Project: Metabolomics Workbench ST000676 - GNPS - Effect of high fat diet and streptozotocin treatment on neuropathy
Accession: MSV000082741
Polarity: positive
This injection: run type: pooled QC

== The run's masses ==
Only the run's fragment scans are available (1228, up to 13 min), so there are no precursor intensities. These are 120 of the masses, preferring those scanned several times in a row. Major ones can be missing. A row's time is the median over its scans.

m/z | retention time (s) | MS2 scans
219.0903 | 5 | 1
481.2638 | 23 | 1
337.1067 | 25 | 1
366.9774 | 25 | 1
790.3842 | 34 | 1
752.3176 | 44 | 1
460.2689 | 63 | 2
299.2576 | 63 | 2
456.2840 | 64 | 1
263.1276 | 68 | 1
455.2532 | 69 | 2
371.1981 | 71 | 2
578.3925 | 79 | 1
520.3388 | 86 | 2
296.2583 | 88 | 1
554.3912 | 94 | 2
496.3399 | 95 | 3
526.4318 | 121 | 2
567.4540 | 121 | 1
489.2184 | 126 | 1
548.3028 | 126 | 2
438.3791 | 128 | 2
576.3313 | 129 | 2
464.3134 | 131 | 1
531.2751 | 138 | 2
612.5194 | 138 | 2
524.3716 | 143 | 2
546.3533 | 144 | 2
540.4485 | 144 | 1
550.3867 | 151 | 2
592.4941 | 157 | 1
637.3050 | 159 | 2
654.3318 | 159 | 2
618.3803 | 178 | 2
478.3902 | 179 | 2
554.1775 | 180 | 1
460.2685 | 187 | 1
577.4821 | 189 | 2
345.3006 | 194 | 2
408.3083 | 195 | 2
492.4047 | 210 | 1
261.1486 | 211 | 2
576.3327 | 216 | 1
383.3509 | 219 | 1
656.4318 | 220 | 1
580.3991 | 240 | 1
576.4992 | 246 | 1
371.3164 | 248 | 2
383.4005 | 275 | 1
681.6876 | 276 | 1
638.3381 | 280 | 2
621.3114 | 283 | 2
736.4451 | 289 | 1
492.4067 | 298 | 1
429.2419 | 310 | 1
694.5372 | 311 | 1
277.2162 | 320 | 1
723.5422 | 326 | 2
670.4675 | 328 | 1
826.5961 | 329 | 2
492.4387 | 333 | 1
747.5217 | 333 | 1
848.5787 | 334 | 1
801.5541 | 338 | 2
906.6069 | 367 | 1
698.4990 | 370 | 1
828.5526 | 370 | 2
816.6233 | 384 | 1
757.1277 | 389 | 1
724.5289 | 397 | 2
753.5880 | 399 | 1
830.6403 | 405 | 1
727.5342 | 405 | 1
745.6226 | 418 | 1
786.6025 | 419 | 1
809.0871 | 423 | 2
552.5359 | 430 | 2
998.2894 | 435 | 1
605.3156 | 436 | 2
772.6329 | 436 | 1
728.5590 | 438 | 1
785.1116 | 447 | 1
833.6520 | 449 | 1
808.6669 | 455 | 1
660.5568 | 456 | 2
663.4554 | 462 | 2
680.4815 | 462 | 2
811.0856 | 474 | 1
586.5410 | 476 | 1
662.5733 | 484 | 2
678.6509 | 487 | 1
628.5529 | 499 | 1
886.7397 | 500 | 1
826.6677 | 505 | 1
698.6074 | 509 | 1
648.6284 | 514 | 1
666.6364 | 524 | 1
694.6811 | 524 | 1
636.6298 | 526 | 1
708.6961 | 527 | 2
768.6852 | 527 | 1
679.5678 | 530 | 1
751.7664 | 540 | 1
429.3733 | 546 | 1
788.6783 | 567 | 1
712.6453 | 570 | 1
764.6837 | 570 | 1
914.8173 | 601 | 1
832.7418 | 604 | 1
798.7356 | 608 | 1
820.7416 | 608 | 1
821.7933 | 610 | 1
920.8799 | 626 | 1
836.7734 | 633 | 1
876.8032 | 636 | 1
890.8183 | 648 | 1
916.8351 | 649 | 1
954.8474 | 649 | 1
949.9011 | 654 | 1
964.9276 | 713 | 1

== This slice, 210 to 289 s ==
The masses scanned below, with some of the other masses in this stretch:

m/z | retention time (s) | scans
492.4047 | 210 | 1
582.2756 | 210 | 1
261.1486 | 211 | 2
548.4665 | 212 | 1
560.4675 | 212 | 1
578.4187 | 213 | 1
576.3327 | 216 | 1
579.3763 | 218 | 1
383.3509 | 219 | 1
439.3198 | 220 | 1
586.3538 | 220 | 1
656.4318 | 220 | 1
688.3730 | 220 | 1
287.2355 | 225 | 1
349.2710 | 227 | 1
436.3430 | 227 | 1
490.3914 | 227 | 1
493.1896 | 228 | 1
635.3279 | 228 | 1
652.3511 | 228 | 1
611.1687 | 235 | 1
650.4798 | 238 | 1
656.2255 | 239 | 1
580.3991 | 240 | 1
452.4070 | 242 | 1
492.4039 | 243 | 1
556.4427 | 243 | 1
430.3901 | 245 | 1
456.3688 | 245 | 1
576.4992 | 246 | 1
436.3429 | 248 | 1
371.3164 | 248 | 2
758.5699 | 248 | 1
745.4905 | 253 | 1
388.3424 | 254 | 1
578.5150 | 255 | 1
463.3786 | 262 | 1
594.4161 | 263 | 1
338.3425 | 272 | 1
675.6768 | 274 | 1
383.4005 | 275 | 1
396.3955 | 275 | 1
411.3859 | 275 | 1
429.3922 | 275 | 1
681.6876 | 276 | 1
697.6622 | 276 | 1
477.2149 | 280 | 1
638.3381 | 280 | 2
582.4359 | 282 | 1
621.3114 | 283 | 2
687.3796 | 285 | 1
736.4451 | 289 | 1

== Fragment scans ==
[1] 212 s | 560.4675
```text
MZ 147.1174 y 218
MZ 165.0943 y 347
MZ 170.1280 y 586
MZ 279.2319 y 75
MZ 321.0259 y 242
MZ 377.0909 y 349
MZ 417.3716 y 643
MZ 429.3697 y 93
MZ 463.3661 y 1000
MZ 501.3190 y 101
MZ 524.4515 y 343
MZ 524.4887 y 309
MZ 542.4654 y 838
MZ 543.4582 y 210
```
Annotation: Mass differences fit HCl to 524.4887. By mass alone: 170.1280 C8H16N3O+, 147.1174 C11H15+. No formula scored well. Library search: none.

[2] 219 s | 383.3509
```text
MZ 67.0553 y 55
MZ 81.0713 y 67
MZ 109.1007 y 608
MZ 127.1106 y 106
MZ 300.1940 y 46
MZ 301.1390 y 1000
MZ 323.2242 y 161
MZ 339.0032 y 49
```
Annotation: Tentative composition C24H47O3+. Another ion of the same compound would help confirm this.

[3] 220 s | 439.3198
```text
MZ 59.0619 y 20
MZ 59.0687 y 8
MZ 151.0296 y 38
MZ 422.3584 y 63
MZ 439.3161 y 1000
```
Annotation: Tentative composition C24H48KO4+. Another ion of the same compound would help confirm this.

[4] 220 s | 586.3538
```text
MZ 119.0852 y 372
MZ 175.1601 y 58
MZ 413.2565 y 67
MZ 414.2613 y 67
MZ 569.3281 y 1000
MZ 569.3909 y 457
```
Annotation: Mass differences fit NH3 to 569.3281. By mass alone: 119.0852 C9H11+. No formula scored well. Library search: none.

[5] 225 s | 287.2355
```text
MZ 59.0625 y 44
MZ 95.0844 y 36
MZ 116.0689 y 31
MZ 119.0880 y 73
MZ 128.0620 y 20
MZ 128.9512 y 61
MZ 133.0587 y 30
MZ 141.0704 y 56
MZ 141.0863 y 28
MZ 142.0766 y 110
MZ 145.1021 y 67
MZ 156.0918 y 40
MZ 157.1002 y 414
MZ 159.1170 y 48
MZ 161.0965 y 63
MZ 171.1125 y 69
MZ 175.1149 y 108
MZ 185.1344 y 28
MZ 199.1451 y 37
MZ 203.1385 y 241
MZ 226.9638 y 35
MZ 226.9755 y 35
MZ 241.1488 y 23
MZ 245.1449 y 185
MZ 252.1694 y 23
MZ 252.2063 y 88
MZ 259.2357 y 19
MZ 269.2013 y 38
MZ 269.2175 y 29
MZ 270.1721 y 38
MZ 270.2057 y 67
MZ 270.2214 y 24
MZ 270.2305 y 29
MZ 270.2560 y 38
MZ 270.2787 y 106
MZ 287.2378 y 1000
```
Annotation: By mass alone: 159.1170 C12H15+. No formula scored well. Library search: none.

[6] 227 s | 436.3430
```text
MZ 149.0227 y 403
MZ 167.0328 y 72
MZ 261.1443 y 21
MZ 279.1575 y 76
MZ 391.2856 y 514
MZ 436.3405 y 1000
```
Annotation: C26H46NO4+; most likely C26H42O4 as [M+NH4]+. No structure assigned. Likely class: Benzene and substituted derivatives.
Peak assignments:
m/z 436.3405 precursor
m/z 391.2856 C24H39O4+ loss of C2H7N
m/z 149.0227 C8H5O3+

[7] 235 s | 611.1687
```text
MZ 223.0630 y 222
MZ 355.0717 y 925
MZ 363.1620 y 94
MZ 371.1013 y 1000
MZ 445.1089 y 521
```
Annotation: Likely siloxane background ion. This scan alone may not settle the call.

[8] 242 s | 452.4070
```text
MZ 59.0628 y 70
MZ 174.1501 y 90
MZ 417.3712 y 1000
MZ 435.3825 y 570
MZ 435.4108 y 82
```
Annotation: C28H54NO3+; most likely C28H50O3 as [M+NH4]+. No structure assigned.
Peak assignments:
m/z 435.3825 C28H51O3+ loss of NH3
m/z 417.3712 C28H49O2+ loss of H2O + NH3
Candidates for C28H50O3 [M+NH4]+, with the chance of each:
15-(5-nonylfuran-2-yl)pentadecanoic acid, CCCCCCCCCc1ccc(CCCCCCCCCCCCCCC(=O)O)o1, p=0.40
none of these, p=0.60

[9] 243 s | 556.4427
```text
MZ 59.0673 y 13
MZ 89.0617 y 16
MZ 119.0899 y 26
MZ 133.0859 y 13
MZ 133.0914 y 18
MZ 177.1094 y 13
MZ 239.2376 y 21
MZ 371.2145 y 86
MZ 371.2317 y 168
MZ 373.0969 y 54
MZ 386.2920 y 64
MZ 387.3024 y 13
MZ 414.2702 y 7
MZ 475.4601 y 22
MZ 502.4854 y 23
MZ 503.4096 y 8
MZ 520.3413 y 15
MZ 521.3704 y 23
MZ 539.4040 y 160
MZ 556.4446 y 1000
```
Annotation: Tentative composition C28H62NO9+.

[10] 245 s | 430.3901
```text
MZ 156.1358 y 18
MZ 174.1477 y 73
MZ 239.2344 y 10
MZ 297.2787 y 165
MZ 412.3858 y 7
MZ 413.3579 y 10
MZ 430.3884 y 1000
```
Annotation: Ion formula C25H52NO4+; adduct and structure open. Likely class: Fatty Acyls. This scan alone may not settle the call.
Peak assignments:
m/z 430.3884 precursor
m/z 297.2787 C19H37O2+ loss of C6H15NO2

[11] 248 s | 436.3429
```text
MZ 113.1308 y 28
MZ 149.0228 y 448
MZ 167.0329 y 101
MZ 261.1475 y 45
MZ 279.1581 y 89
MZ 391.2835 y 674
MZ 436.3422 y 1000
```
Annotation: C26H46NO4+; most likely C26H42O4 as [M+NH4]+. No structure assigned. Likely class: Benzene and substituted derivatives.
Peak assignments:
m/z 436.3422 precursor
m/z 391.2835 C24H39O4+ loss of C2H7N
m/z 279.1581 C16H23O4+ loss of C10H23N
m/z 149.0228 C8H5O3+

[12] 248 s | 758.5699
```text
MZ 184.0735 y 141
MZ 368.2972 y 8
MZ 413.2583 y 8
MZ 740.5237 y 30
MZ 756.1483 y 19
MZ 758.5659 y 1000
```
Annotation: Level 3: PC 34:2 | C42H80NO8P | [M+H]+.
Peak assignments:
m/z 758.5659 precursor
m/z 368.2972 C25H38NO+
m/z 184.0735 C5H15NO4P+

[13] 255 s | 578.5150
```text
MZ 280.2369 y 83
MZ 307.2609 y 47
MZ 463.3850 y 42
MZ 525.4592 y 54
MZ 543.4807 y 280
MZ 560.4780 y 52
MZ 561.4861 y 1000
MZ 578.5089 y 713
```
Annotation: Mass differences fit NH3 to 561.4861. Tentative formulas, best first: C36H68NO4+ 0.90. The first would be C36H64O4 as [M+NH4]+. Assuming C36H68NO4+: assigned product ions: 561.4861 C36H65O4+, 543.4807 C36H63O3+. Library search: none.

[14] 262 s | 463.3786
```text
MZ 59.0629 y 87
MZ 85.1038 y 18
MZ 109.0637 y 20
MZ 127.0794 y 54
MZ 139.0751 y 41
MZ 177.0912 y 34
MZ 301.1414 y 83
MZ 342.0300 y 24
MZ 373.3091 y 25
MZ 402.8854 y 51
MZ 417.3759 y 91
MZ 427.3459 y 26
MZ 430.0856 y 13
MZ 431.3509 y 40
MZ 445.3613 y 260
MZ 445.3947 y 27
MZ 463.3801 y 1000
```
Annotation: Tentative composition C29H51O4+. This scan alone may not settle the call.

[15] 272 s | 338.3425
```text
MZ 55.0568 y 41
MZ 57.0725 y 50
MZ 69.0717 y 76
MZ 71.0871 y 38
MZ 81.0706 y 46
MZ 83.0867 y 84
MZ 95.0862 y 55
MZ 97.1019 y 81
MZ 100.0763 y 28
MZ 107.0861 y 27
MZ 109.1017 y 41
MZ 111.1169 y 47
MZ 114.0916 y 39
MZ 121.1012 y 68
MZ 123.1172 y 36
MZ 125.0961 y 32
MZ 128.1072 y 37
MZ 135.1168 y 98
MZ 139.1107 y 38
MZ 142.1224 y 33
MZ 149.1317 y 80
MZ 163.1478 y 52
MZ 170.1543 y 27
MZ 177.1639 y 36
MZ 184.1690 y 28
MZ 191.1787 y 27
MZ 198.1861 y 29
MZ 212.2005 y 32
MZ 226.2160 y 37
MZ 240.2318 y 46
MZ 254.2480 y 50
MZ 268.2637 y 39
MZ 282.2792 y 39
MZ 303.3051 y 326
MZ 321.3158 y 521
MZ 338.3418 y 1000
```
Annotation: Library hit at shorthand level: FA 22:1 amide | C22H43NO | [M+H]+. Belongs to fatty acid amide.
Peak assignments:
m/z 338.3418 precursor
m/z 321.3158 C22H41O+ loss of NH3
m/z 303.3051 C22H39+ loss of H2O + NH3
m/z 282.2792 C18H36NO+ loss of C4H8
m/z 268.2637 C17H34NO+ loss of C5H10
m/z 254.2480 C16H32NO+ loss of C6H12
m/z 240.2318 C15H30NO+ loss of C7H14
m/z 226.2160 C14H28NO+ loss of C8H16
m/z 212.2005 C13H26NO+ loss of C9H18
m/z 198.1861 C12H24NO+ loss of C10H20
m/z 184.1690 C11H22NO+ loss of C11H22
m/z 177.1639 C13H21+
m/z 170.1543 C10H20NO+ loss of C12H24
m/z 163.1478 C12H19+
m/z 149.1317 C11H17+
m/z 142.1224 C8H16NO+ loss of C14H28
m/z 135.1168 C10H15+
m/z 128.1072 C7H14NO+
m/z 125.0961 C8H13O+
m/z 123.1172 C9H15+
m/z 121.1012 C9H13+
m/z 114.0916 C6H12NO+
m/z 111.1169 C8H15+
m/z 109.1017 C8H13+
m/z 107.0861 C8H11+
m/z 100.0763 C5H10NO+
m/z 97.1019 C7H13+
m/z 95.0862 C7H11+
m/z 81.0706 C6H9+

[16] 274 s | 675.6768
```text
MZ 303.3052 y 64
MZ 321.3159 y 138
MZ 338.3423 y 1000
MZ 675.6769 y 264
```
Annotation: Comes out with scan 15, and together they fit one molecule, C22H43NO, as [M+H]+ there and [2M+H]+ here. The ion is then C44H87N2O2+.
Peak assignments:
m/z 675.6769 precursor
m/z 338.3423 C22H44NO+
m/z 321.3159 C22H41O+
m/z 303.3052 C22H39+

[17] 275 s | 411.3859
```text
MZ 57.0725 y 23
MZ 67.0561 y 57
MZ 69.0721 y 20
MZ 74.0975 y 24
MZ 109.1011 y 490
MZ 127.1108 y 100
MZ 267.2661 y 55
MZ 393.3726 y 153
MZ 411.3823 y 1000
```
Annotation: Tentative composition C26H51O3+. This scan alone may not settle the call.
Peak assignments:
m/z 411.3823 precursor
m/z 393.3726 C26H49O2+ loss of H2O
m/z 109.1011 C8H13+

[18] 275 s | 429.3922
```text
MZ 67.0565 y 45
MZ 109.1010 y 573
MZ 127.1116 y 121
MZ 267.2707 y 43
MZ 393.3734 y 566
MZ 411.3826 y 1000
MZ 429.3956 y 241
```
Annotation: C26H53O4+; most likely C26H52O4 as [M+H]+. No structure assigned. Likely class: Fatty Acyls.
Peak assignments:
m/z 429.3956 precursor
m/z 411.3826 C26H51O3+ loss of H2O
m/z 393.3734 C26H49O2+ loss of 2 H2O
m/z 127.1116 C8H15O+
m/z 109.1010 C8H13+

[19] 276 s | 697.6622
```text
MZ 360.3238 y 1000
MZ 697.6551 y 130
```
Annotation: Appears at about the same time as scan 15, and the two masses fit one molecule, C22H43NO, as [M+H]+ there and [2M+Na]+ here. The ion is then C44H86N2NaO2+.
Peak assignments:
m/z 697.6551 precursor
m/z 360.3238 C22H43NNaO+

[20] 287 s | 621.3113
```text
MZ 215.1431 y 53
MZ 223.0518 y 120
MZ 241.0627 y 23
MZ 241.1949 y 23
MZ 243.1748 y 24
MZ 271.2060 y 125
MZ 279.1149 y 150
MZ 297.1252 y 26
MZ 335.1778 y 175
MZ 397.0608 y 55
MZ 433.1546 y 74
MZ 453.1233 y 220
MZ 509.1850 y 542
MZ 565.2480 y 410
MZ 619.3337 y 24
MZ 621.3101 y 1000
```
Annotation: C33H51O7P2+; most likely C33H50O7P2 as [M+H]+. No structure assigned. Likely class: Benzene and substituted derivatives.
Peak assignments:
m/z 621.3101 precursor
m/z 565.2480 C29H43O7P2+ loss of C4H8
m/z 509.1850 C25H35O7P2+ loss of C8H16
m/z 453.1233 C21H27O7P2+ loss of C12H24
m/z 433.1546 C19H31O7P2+ loss of C14H20
m/z 397.0608 C17H19O7P2+
m/z 297.1252 C15H22O4P+
m/z 279.1149 C15H20O3P+
m/z 271.2060 C19H27O+
m/z 243.1748 C17H23O+
m/z 241.1949 C18H25+
m/z 241.0627 C11H14O4P+
m/z 223.0518 C11H12O3P+
m/z 215.1431 C15H19O+

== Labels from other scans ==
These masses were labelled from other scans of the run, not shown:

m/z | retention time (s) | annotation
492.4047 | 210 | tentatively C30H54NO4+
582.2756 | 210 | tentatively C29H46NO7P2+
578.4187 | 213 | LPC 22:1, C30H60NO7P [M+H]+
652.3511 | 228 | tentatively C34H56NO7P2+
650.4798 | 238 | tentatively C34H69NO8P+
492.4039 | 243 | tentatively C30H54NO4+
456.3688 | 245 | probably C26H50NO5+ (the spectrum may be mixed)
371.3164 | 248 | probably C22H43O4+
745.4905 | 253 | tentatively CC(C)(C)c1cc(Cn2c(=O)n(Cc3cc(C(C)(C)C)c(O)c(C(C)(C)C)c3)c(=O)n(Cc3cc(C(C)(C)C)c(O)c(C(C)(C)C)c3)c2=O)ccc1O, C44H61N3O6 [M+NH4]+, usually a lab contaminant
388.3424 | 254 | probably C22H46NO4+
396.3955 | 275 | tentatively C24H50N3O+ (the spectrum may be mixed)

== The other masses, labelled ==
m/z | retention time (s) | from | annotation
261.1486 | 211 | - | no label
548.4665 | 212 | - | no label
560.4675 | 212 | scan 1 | no label
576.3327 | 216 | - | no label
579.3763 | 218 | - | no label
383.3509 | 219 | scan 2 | tentatively C24H47O3+
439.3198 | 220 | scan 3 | tentatively C24H48KO4+
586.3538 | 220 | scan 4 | no label
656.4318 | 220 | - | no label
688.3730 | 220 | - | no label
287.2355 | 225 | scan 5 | no label
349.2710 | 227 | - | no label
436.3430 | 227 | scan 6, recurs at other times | probably C26H42O4 [M+NH4]+ (perhaps background, or a peak's tail)
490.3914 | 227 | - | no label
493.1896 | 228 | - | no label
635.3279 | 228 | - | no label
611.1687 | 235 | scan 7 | probably a siloxane background ion
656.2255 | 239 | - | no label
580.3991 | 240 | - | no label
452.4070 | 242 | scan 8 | probably C28H50O3 [M+NH4]+
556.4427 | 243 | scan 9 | tentatively C28H62NO9+
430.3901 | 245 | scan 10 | probably C25H52NO4+
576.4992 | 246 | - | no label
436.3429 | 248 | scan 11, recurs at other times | probably C26H42O4 [M+NH4]+ (perhaps background, or a peak's tail)
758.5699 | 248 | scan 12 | PC 34:2, C42H80NO8P [M+H]+
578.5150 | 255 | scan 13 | no label
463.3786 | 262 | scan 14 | tentatively C29H51O4+
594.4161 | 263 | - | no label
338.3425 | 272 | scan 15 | putatively FA 22:1 amide, C22H43NO [M+H]+, usually a lab contaminant
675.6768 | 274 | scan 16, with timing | probably [2M+H]+ of the molecule that gives 338.3425 (putatively FA 22:1 amide), usually a lab contaminant
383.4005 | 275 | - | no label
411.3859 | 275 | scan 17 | tentatively C26H51O3+
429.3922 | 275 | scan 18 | probably C26H52O4 [M+H]+
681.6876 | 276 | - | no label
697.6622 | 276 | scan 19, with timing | probably [2M+Na]+ of the molecule that gives 338.3425 (putatively FA 22:1 amide), usually a lab contaminant
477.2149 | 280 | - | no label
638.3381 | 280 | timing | probably [M+NH4]+ of the molecule that gives 621.3114 (C33H50O7P2)
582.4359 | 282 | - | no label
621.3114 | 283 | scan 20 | probably C33H50O7P2 [M+H]+
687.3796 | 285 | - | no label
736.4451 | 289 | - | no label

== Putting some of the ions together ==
- At 272 s, 3 masses probably come from one molecule, putatively FA 22:1 amide (C22H43NO), usually a lab contaminant: 338.3425 [M+H]+, 675.6768 [2M+H]+ and 697.6622 [2M+Na]+.
- At 283 s, 2 masses probably come from one molecule, C33H50O7P2: 621.3114 [M+H]+ and 638.3381 [M+NH4]+.